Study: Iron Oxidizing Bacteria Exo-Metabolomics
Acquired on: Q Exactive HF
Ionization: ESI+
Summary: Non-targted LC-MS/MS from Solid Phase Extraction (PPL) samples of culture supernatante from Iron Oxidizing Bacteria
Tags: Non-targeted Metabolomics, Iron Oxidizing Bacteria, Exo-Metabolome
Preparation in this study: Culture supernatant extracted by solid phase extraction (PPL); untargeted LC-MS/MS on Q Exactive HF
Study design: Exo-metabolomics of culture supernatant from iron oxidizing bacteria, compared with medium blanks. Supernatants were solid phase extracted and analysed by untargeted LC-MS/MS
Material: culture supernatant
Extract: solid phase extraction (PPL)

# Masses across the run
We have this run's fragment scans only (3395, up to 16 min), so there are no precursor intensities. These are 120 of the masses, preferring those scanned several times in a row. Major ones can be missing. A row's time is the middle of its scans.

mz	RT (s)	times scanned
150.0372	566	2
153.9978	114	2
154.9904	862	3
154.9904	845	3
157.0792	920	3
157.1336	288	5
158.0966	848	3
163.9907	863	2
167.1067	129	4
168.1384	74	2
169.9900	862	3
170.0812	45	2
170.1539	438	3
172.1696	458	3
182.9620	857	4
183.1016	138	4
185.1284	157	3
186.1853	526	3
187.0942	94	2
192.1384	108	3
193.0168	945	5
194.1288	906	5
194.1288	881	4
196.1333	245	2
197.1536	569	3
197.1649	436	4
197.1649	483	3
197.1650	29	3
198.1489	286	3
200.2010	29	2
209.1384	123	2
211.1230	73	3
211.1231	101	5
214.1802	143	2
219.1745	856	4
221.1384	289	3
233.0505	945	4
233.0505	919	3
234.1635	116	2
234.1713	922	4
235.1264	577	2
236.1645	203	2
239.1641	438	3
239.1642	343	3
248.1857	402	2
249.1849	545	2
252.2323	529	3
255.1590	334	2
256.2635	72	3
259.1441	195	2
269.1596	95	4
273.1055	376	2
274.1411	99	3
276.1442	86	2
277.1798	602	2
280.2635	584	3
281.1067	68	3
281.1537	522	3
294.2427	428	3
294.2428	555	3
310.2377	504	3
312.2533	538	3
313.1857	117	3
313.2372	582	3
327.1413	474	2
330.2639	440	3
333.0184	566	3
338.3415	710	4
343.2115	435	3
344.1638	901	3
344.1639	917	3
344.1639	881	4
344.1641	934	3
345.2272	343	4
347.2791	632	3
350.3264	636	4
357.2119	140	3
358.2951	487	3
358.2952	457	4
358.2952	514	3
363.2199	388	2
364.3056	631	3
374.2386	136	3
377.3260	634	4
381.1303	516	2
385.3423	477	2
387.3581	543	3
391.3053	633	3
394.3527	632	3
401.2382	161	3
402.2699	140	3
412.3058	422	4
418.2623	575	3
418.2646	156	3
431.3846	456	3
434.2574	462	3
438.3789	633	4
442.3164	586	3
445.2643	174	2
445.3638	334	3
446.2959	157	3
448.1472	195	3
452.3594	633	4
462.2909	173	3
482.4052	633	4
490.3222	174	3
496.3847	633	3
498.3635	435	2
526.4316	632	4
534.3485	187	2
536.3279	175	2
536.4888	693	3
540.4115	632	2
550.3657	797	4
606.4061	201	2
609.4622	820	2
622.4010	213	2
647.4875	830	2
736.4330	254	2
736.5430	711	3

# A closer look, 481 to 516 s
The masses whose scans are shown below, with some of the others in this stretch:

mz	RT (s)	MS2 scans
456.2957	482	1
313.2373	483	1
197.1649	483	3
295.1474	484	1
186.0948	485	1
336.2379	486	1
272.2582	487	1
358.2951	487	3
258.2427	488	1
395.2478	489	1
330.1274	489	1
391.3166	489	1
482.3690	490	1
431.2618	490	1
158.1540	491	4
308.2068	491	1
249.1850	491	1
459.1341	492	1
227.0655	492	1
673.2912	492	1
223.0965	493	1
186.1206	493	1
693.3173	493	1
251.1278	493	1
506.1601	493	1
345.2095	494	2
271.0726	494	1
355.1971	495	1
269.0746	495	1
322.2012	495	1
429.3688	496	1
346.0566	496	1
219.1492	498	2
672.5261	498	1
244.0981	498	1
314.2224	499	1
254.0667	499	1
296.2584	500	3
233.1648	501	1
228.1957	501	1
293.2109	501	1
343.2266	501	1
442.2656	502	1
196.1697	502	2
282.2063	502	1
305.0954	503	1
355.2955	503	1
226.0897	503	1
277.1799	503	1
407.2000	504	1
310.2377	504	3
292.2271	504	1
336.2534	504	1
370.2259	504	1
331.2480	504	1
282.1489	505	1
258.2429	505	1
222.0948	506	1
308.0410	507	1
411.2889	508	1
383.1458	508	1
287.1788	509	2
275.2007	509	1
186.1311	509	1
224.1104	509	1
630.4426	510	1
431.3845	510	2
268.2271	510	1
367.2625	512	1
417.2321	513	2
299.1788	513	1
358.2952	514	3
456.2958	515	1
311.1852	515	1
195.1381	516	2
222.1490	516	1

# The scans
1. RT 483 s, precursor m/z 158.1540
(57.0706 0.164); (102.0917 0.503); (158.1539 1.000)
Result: Likely formula C9H19NO ([M+H]+, ion C9H20NO+). Confidence 0.97.
Peak assignments: 57.0706: C4H9+ (loss of C5H11NO) | 102.0917: C5H12NO+ (loss of C4H8) | 158.1539: C9H20NO+ precursor

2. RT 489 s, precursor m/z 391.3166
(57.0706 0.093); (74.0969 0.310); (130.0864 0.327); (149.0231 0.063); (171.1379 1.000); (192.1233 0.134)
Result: Small ions: 130.0864 C6H12NO2+, 74.0969 C4H12N+. Formula: undetermined. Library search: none.

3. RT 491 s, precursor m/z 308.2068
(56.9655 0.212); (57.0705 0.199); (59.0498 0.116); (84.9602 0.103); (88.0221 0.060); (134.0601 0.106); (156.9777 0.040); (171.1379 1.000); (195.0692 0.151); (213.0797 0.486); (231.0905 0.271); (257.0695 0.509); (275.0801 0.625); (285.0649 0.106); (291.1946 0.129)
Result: Ion formula probably C14H30NO6+. Another ion of the same compound would help confirm this. Much of the strong signal is not assigned to this ion.

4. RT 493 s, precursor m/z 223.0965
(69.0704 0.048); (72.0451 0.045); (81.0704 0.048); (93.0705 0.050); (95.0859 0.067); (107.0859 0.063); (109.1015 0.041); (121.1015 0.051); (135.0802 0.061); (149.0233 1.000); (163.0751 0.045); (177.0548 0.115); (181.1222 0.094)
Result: [M+H]+ of C12H14O4, probably Diethyl phthalate, CCOC(=O)c1ccccc1C(=O)OCC. Confidence 0.78.
Peak assignments: 69.0704: C5H9+ (loss of C7H6O4) | 81.0704: C6H9+ (loss of C6H6O4) | 93.0705: C7H9+ (loss of C5H6O4) | 95.0859: C7H11+ (loss of C5H4O4) | 107.0859: C8H11+ (loss of C4H4O4) | 109.1015: C8H13+ (loss of C4H2O4) | 121.1015: C9H13+ (loss of C3H2O4) | 135.0802: C9H11O+ (loss of C3H4O3) | 149.0233: C8H5O3+ (loss of C4H10O) | 163.0751: C10H11O2+ (loss of C2H4O2) | 177.0548: C10H9O3+ (loss of C2H6O)
Ranked candidates for C12H14O4 [M+H]+: Diethyl phthalate, CCOC(=O)c1ccccc1C(=O)OCC (0.78) | Monobutyl phthalate, CCCCOC(=O)c1ccccc1C(=O)O (0.04) | something else (0.18)

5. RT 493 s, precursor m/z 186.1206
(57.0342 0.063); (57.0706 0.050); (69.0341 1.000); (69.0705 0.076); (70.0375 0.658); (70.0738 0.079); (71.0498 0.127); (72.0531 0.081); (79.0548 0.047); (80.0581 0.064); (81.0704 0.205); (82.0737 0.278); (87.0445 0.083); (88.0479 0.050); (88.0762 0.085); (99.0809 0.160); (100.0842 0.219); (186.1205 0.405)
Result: Small ions: 88.0762 C4H10NO+. Formula: undetermined. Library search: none.

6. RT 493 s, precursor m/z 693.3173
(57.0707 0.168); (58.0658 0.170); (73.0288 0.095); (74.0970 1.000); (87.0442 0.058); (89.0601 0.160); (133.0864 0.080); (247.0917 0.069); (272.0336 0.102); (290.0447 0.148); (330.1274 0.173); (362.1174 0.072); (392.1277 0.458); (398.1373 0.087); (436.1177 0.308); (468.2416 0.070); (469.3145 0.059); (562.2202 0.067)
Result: Small ions: 133.0864 C6H13O3+, 89.0601 C4H9O2+, 87.0442 C4H7O2+, 74.0970 C4H12N+, 73.0288 C3H5O2+. Commonly read as 89.0601 (polyethylene glycol unit), though other structures fit. Formula: undetermined. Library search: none.

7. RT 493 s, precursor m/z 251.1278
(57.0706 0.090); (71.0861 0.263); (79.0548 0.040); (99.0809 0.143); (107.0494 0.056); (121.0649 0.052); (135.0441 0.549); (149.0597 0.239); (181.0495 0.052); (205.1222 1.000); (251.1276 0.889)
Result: Likely formula C14H18O4 ([M+H]+, ion C14H19O4+). Confidence 0.87.
Peak assignments: 57.0706: C4H9+ (loss of C10H10O4) | 71.0861: C5H11+ (loss of C9H8O4) | 79.0548: C6H7+ (loss of C8H12O4) | 99.0809: C6H11O+ (loss of C8H8O3) | 107.0494: C7H7O+ (loss of C7H12O3) | 121.0649: C8H9O+ (loss of C6H10O3) | 135.0441: C8H7O2+ (loss of C6H12O2) | 149.0597: C9H9O2+ (loss of C5H10O2) | 181.0495: C9H9O4+ (loss of C5H10) | 205.1222: C13H17O2+ (loss of CH2O2) | 251.1276: C14H19O4+ precursor

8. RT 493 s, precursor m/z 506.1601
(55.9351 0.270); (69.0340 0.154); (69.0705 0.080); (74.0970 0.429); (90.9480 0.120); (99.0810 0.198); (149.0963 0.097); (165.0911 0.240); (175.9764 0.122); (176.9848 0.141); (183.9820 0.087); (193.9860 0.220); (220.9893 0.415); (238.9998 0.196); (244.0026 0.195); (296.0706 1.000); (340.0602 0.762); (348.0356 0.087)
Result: Small ions: 149.0963 C10H13O+, 99.0810 C6H11O+, 74.0970 C4H12N+, 69.0705 C5H9+, 69.0340 C4H5O+. Formula: undetermined. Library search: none.

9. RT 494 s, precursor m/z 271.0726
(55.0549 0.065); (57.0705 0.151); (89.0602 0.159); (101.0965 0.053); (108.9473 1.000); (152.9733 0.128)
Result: Small ions: 101.0965 C6H13O+, 89.0602 C4H9O2+. Commonly read as 89.0602 (polyethylene glycol unit), though other structures fit. Formula: undetermined. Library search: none.

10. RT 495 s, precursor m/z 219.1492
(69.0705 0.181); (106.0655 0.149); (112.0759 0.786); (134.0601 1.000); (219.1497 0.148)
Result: Likely formula C13H18N2O ([M+H]+, ion C13H19N2O+). Confidence 0.96.
Peak assignments: 69.0705: C5H9+ (loss of C8H10N2O) | 106.0655: C7H8N+ (loss of C6H11NO) | 112.0759: C6H10NO+ (loss of C7H9N) | 134.0601: C8H8NO+ (loss of C5H11N) | 219.1497: C13H19N2O+ precursor
Ranked candidates for C13H18N2O [M+H]+: N-methyl-N-phenylpiperidine-1-carboxamide, CN(C(=O)N1CCCCC1)c1ccccc1 (0.16) | something else (0.84)

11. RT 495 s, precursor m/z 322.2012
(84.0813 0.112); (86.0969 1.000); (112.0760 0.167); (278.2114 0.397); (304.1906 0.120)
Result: Likely formula C18H27NO4 ([M+H]+, ion C18H28NO4+). Confidence 0.72.
Peak assignments: 84.0813: C5H10N+ | 86.0969: C5H12N+ | 112.0760: C6H10NO+ | 278.2114: C17H28NO2+ (loss of CO2) | 304.1906: C18H26NO3+ (loss of H2O)

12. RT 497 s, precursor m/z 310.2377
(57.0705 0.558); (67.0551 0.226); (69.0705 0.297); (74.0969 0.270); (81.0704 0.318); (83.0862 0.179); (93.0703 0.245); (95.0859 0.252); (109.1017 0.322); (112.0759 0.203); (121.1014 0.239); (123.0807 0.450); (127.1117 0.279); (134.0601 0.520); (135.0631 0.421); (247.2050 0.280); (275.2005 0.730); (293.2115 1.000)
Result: Composition C18H32NO3+; not identified further. Confidence 0.99.
Peak assignments: 57.0705: C4H9+ | 67.0551: C5H7+ | 69.0705: C5H9+ | 81.0704: C6H9+ | 83.0862: C6H11+ | 93.0703: C7H9+ | 95.0859: C7H11+ | 109.1017: C8H13+ | 121.1014: C9H13+ (loss of C9H19NO3) | 123.0807: C8H11O+ (loss of C10H21NO2) | 127.1117: C8H15O+ (loss of C10H17NO2) | 275.2005: C18H27O2+ (loss of H2O + NH3) | 293.2115: C18H29O3+ (loss of NH3)

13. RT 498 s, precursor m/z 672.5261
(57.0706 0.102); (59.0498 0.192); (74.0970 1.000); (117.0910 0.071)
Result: Small ions: 117.0910 C6H13O2+, 74.0970 C4H12N+. Formula: undetermined. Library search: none.

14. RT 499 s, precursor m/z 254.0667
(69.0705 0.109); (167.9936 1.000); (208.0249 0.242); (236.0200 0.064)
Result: Likely formula C12H15NOS2 ([M+H]+, ion C12H16NOS2+). Confidence 0.94. Likely class: Benzothiazoles.
Peak assignments: 69.0705: C5H9+ (loss of C7H7NOS2) | 167.9936: C7H6NS2+ (loss of C5H10O) | 208.0249: C10H10NS2+ (loss of C2H6O)
Ranked candidates for C12H15NOS2 [M+H]+: 4-(1,3-benzothiazol-2-ylsulfanyl)-2-methylbutan-2-ol, CC(C)(O)CCSc1nc2ccccc2s1 (0.14) | something else (0.86)

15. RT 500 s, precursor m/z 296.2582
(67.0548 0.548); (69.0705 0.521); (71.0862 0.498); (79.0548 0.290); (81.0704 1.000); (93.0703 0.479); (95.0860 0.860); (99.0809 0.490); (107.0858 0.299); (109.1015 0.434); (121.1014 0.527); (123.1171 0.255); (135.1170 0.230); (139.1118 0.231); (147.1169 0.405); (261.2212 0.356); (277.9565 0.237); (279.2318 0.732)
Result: Composition C18H34NO2+; not identified further. Confidence 1.00.
Peak assignments: 67.0548: C5H7+ | 69.0705: C5H9+ | 71.0862: C5H11+ | 79.0548: C6H7+ | 81.0704: C6H9+ | 93.0703: C7H9+ | 95.0860: C7H11+ | 99.0809: C6H11O+ (loss of C12H23NO) | 107.0858: C8H11+ (loss of C10H23NO2) | 109.1015: C8H13+ (loss of C10H21NO2) | 121.1014: C9H13+ (loss of C9H21NO2) | 123.1171: C9H15+ (loss of C9H19NO2) | 135.1170: C10H15+ (loss of C8H19NO2) | 139.1118: C9H15O+ (loss of C9H19NO) | 147.1169: C11H15+ | 261.2212: C18H29O+ (loss of H2O + NH3) | 279.2318: C18H31O2+ (loss of NH3)

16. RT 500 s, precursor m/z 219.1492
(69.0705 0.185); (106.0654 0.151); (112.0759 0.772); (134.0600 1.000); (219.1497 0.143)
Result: Likely formula C13H18N2O ([M+H]+, ion C13H19N2O+). Confidence 0.96.
Peak assignments: 69.0705: C5H9+ (loss of C8H10N2O) | 106.0654: C7H8N+ (loss of C6H11NO) | 112.0759: C6H10NO+ (loss of C7H9N) | 134.0600: C8H8NO+ (loss of C5H11N) | 219.1497: C13H19N2O+ precursor
Ranked candidates for C13H18N2O [M+H]+: N-methyl-N-phenylpiperidine-1-carboxamide, CN(C(=O)N1CCCCC1)c1ccccc1 (0.16) | something else (0.84)

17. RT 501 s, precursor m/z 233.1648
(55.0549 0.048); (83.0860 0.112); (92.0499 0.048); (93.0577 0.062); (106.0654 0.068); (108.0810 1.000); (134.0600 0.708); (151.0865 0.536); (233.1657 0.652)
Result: Likely formula C14H20N2O ([M+H]+, ion C14H21N2O+). Confidence 0.97. Likely class: Benzene and substituted derivatives.
Peak assignments: 55.0549: C4H7+ (loss of C10H14N2O) | 83.0860: C6H11+ (loss of C8H10N2O) | 92.0499: C6H6N+ (loss of C8H15NO) | 106.0654: C7H8N+ (loss of C7H13NO) | 108.0810: C7H10N+ (loss of C7H11NO) | 134.0600: C8H8NO+ (loss of C6H13N) | 151.0865: C8H11N2O+ (loss of C6H10) | 233.1657: C14H21N2O+ precursor

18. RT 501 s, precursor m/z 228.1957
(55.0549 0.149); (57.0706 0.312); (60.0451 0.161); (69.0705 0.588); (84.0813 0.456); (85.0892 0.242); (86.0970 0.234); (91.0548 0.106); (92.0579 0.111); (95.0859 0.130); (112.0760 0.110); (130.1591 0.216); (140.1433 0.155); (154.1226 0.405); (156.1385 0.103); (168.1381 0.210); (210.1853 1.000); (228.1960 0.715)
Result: Composition C13H26NO2+; not identified further. Confidence 1.00.
Peak assignments: 55.0549: C4H7+ (loss of C9H19NO2) | 57.0706: C4H9+ (loss of C9H17NO2) | 60.0451: C2H6NO+ (loss of C11H20O) | 69.0705: C5H9+ (loss of C8H17NO2) | 84.0813: C5H10N+ (loss of C8H16O2) | 86.0970: C5H12N+ (loss of C8H14O2) | 91.0548: C7H7+ | 95.0859: C7H11+ (loss of C6H15NO2) | 112.0760: C6H10NO+ (loss of C7H16O) | 130.1591: C8H20N+ (loss of C5H6O2) | 140.1433: C9H18N+ (loss of C4H8O2) | 154.1226: C9H16NO+ (loss of C4H10O) | 156.1385: C9H18NO+ (loss of C4H8O) | 168.1381: C10H18NO+ (loss of C3H8O) | 210.1853: C13H24NO+ (loss of H2O) | 228.1960: C13H26NO2+ precursor

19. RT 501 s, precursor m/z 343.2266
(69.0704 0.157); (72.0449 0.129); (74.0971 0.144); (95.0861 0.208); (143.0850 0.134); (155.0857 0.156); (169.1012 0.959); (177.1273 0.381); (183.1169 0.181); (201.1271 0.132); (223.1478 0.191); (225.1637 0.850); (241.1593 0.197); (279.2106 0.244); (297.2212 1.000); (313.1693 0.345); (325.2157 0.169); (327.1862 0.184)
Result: Composition C22H31O3+; not identified further. Confidence 1.00.
Peak assignments: 69.0704: C5H9+ | 95.0861: C7H11+ | 143.0850: C11H11+ | 155.0857: C12H11+ (loss of C10H20O3) | 169.1012: C13H13+ (loss of C9H18O3) | 177.1273: C12H17O+ (loss of C10H14O2) | 183.1169: C14H15+ (loss of C8H16O3) | 201.1271: C14H17O+ (loss of C8H14O2) | 223.1478: C17H19+ (loss of C5H12O3) | 225.1637: C17H21+ (loss of C5H10O3) | 241.1593: C17H21O+ (loss of C5H10O2) | 279.2106: C21H27+ (loss of CH2O2 + H2O) | 297.2212: C21H29O+ (loss of CH2O2)

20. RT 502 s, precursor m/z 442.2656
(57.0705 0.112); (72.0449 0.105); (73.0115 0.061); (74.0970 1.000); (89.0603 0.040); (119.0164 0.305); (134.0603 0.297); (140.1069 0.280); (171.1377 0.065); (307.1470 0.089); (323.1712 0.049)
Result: Small ions: 74.0970 C4H12N+, 72.0449 C3H6NO+, 57.0705 C4H9+. Formula: undetermined. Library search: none.

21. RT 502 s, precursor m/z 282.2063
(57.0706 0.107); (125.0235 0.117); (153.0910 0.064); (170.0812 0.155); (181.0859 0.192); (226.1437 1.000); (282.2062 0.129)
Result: Likely formula C16H27NO3 ([M+H]+, ion C16H28NO3+). Confidence 0.97.
Peak assignments: 57.0706: C4H9+ | 125.0235: C6H5O3+ (loss of C10H23N) | 153.0910: C9H13O2+ (loss of C7H15NO) | 170.0812: C8H12NO3+ (loss of C8H16) | 181.0859: C10H13O3+ (loss of C6H15N) | 226.1437: C12H20NO3+ (loss of C4H8) | 282.2062: C16H28NO3+ precursor

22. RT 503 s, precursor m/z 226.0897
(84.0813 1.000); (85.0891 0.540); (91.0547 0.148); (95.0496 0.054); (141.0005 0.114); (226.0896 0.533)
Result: Composition C11H16NO2S+; not identified further. Confidence 1.00. Likely class: Benzene and substituted derivatives.
Peak assignments: 84.0813: C5H10N+ (loss of C6H6O2S) | 91.0547: C7H7+ (loss of C4H9NO2S) | 95.0496: C6H7O+ (loss of C5H9NOS) | 141.0005: C6H5O2S+ (loss of C5H11N) | 226.0896: C11H16NO2S+ precursor

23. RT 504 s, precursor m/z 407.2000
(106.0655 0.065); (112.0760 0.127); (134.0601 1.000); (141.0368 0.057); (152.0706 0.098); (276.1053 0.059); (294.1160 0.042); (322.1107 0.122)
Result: Ion formula probably C21H31N2O4S+. Confidence 0.65.
Peak assignments: 106.0655: C7H8N+ | 112.0760: C6H10NO+ | 134.0601: C8H8NO+ | 141.0368: C7H9OS+ | 152.0706: C8H10NO2+ | 276.1053: C15H18NO2S+ (loss of C6H13NO2) | 294.1160: C15H20NO3S+ (loss of C6H11NO) | 322.1107: C16H20NO4S+ (loss of C5H11N)

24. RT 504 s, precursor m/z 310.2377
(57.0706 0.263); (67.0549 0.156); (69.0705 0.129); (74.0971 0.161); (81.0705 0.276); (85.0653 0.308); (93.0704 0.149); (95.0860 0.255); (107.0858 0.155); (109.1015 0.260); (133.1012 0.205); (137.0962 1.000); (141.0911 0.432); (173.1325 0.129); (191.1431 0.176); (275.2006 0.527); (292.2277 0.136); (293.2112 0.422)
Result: Composition C18H32NO3+; not identified further. Confidence 0.99.
Peak assignments: 57.0706: C4H9+ | 67.0549: C5H7+ | 69.0705: C5H9+ | 81.0705: C6H9+ | 85.0653: C5H9O+ | 93.0704: C7H9+ | 95.0860: C7H11+ | 107.0858: C8H11+ | 109.1015: C8H13+ | 133.1012: C10H13+ (loss of C8H19NO3) | 137.0962: C9H13O+ (loss of C9H19NO2) | 141.0911: C8H13O2+ (loss of C10H19NO) | 191.1431: C13H19O+ (loss of C5H13NO2) | 275.2006: C18H27O2+ (loss of H2O + NH3) | 292.2277: C18H30NO2+ (loss of H2O) | 293.2112: C18H29O3+ (loss of NH3)

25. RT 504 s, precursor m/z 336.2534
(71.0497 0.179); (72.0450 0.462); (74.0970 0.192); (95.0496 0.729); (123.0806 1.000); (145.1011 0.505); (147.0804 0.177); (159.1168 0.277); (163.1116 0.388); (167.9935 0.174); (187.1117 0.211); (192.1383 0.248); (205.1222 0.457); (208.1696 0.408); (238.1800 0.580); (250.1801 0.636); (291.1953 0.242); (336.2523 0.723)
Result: Composition C20H34NO3+; not identified further. Confidence 0.99.
Peak assignments: 71.0497: C4H7O+ | 72.0450: C3H6NO+ | 74.0970: C4H12N+ | 95.0496: C6H7O+ | 123.0806: C8H11O+ | 145.1011: C11H13+ (loss of C9H21NO3) | 147.0804: C10H11O+ (loss of C10H23NO2) | 159.1168: C12H15+ (loss of C8H19NO3) | 163.1116: C11H15O+ (loss of C9H19NO2) | 192.1383: C12H18NO+ (loss of C8H16O2) | 205.1222: C13H17O2+ (loss of C7H17NO) | 208.1696: C13H22NO+ (loss of C7H12O2) | 238.1800: C14H24NO2+ (loss of C6H10O) | 250.1801: C15H24NO2+ (loss of C5H10O) | 291.1953: C18H27O3+ (loss of C2H7N) | 336.2523: C20H34NO3+ precursor

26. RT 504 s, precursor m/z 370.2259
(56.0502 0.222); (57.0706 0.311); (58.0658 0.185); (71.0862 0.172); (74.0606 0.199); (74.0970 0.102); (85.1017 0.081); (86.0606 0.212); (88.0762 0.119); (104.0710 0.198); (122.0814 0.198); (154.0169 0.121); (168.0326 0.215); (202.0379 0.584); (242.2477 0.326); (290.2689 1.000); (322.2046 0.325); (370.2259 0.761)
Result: Likely formula C16H35NO6S ([M+H]+, ion C16H36NO6S+). Confidence 0.90. Likely class: Organic sulfuric acids and derivatives.
Peak assignments: 56.0502: C3H6N+ | 57.0706: C4H9+ | 58.0658: C3H8N+ | 71.0862: C5H11+ | 74.0606: C3H8NO+ | 74.0970: C4H12N+ | 85.1017: C6H13+ | 86.0606: C4H8NO+ | 88.0762: C4H10NO+ | 104.0710: C4H10NO2+ | 122.0814: C4H12NO3+ | 154.0169: C3H8NO4S+ | 168.0326: C4H10NO4S+ | 202.0379: C4H12NO6S+ (loss of C12H24) | 242.2477: C15H32NO+ (loss of CH4O5S) | 290.2689: C16H36NO3+ (loss of SO3) | 370.2259: C16H36NO6S+ precursor
Ranked candidates for C16H35NO6S [M+H]+: CCCCCCCCCCCC[N+]([O-])(CCO)CCOS(=O)(=O)O (in silico) (0.22) | something else (0.78)

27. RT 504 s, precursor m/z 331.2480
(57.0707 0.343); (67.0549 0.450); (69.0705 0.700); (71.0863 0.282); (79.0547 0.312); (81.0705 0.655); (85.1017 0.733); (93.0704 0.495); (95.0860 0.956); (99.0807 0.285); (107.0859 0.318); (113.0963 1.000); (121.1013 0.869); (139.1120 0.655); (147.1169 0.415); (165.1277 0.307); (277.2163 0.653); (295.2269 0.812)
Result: Likely formula C18H34O5 ([M+H]+, ion C18H35O5+). Confidence 0.94.
Peak assignments: 57.0707: C4H9+ | 67.0549: C5H7+ | 69.0705: C5H9+ | 71.0863: C5H11+ | 79.0547: C6H7+ | 81.0705: C6H9+ | 85.1017: C6H13+ | 93.0704: C7H9+ | 95.0860: C7H11+ | 99.0807: C6H11O+ | 107.0859: C8H11+ | 113.0963: C7H13O+ | 121.1013: C9H13+ | 139.1120: C9H15O+ (loss of C9H20O4) | 147.1169: C11H15+ | 165.1277: C11H17O+ | 277.2163: C18H29O2+ (loss of 3 H2O) | 295.2269: C18H31O3+ (loss of 2 H2O)

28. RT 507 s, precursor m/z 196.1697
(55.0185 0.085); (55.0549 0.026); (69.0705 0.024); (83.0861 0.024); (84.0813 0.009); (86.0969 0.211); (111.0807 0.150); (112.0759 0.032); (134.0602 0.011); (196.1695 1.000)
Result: Likely formula C12H21NO ([M+H]+, ion C12H22NO+). Confidence 0.95.
Peak assignments: 55.0185: C3H3O+ (loss of C9H19N) | 55.0549: C4H7+ (loss of C8H15NO) | 69.0705: C5H9+ (loss of C7H13NO) | 83.0861: C6H11+ (loss of C6H11NO) | 84.0813: C5H10N+ (loss of C7H12O) | 86.0969: C5H12N+ (loss of C7H10O) | 111.0807: C7H11O+ (loss of C5H11N) | 112.0759: C6H10NO+ (loss of C6H12) | 196.1695: C12H22NO+ precursor
Ranked candidates for C12H21NO [M+H]+: 1-piperidin-1-ylhept-2-en-1-one, CCCCC=CC(=O)N1CCCCC1 (0.49) | something else (0.51)

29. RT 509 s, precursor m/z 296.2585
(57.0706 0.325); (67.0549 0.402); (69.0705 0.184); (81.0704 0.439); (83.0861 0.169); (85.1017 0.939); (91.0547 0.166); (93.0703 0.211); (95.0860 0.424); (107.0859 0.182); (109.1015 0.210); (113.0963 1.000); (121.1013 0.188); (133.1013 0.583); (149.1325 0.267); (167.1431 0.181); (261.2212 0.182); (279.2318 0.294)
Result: Composition C18H34NO2+; not identified further. Confidence 1.00.
Peak assignments: 57.0706: C4H9+ | 67.0549: C5H7+ | 69.0705: C5H9+ | 81.0704: C6H9+ | 83.0861: C6H11+ | 85.1017: C6H13+ | 91.0547: C7H7+ | 93.0703: C7H9+ | 95.0860: C7H11+ | 107.0859: C8H11+ (loss of C10H23NO2) | 109.1015: C8H13+ (loss of C10H21NO2) | 113.0963: C7H13O+ (loss of C11H21NO) | 121.1013: C9H13+ (loss of C9H21NO2) | 133.1013: C10H13+ | 149.1325: C11H17+ (loss of C7H17NO2) | 167.1431: C11H19O+ (loss of C7H15NO) | 261.2212: C18H29O+ (loss of H2O + NH3) | 279.2318: C18H31O2+ (loss of NH3)

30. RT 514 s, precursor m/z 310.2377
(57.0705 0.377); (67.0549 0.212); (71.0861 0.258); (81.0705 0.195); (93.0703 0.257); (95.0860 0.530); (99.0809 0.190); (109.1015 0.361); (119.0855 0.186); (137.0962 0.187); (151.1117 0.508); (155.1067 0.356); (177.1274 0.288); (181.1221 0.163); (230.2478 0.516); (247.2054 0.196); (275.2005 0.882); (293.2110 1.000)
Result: Composition C18H32NO3+; not identified further. Confidence 1.00.
Peak assignments: 57.0705: C4H9+ | 67.0549: C5H7+ | 71.0861: C5H11+ | 81.0705: C6H9+ | 93.0703: C7H9+ | 95.0860: C7H11+ | 99.0809: C6H11O+ | 109.1015: C8H13+ | 119.0855: C9H11+ (loss of C9H21NO3) | 137.0962: C9H13O+ (loss of C9H19NO2) | 151.1117: C10H15O+ (loss of C8H17NO2) | 155.1067: C9H15O2+ (loss of C9H17NO) | 177.1274: C12H17O+ (loss of C6H15NO2) | 181.1221: C11H17O2+ (loss of C7H15NO) | 247.2054: C17H27O+ (loss of CH5NO2) | 275.2005: C18H27O2+ (loss of H2O + NH3) | 293.2110: C18H29O3+ (loss of NH3)

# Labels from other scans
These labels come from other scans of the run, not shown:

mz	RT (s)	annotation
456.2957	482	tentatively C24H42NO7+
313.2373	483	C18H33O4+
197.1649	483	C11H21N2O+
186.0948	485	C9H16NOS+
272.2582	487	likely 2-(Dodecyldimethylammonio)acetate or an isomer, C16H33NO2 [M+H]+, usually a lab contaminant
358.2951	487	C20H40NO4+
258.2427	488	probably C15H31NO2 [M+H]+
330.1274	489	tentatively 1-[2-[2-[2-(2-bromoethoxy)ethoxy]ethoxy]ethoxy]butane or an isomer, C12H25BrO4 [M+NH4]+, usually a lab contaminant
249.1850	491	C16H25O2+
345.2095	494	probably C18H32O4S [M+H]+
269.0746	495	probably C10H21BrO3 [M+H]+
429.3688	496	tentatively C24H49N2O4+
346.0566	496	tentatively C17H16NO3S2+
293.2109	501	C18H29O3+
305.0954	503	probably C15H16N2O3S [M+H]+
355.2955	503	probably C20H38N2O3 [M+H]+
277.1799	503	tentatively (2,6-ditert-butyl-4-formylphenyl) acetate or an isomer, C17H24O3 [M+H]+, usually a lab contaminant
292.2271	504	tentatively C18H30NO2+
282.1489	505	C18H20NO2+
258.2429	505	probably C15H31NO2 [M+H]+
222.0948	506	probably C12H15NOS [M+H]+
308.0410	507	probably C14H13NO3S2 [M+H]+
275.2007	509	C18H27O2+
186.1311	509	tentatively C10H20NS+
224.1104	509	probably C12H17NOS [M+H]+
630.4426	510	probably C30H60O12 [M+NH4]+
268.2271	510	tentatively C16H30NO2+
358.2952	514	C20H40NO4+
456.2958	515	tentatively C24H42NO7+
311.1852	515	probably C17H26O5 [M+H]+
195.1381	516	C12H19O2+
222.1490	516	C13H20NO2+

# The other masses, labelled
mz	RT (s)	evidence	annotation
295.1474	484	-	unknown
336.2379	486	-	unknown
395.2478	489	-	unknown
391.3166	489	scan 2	unknown
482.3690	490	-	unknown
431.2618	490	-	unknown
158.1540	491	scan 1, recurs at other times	probably C9H19NO [M+H]+ (perhaps background, or a peak's tail)
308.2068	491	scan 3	tentatively C14H30NO6+ (the spectrum may be mixed)
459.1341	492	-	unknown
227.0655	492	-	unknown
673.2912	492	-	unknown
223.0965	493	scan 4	likely Diethyl phthalate, C12H14O4 [M+H]+, usually a lab contaminant
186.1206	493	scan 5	unknown
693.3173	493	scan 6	unknown
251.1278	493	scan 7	probably C14H18O4 [M+H]+
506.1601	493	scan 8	unknown
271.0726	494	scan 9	unknown
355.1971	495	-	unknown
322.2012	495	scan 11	probably C18H27NO4 [M+H]+
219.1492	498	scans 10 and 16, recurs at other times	probably C13H18N2O [M+H]+ (perhaps background, or a peak's tail)
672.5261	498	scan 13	unknown
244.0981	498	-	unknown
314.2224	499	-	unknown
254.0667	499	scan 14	probably C12H15NOS2 [M+H]+
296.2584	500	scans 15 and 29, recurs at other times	C18H34NO2+ (perhaps background, or a peak's tail)
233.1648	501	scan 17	probably C14H20N2O [M+H]+
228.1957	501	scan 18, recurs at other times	C13H26NO2+ (perhaps background, or a peak's tail)
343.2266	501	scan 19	C22H31O3+
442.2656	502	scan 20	unknown
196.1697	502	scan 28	probably C12H21NO [M+H]+
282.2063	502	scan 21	probably C16H27NO3 [M+H]+
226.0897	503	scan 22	C11H16NO2S+
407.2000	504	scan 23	tentatively C21H31N2O4S+
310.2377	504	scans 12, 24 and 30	C18H32NO3+
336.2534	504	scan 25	C20H34NO3+
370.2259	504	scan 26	probably C16H35NO6S [M+H]+
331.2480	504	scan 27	probably C18H34O5 [M+H]+
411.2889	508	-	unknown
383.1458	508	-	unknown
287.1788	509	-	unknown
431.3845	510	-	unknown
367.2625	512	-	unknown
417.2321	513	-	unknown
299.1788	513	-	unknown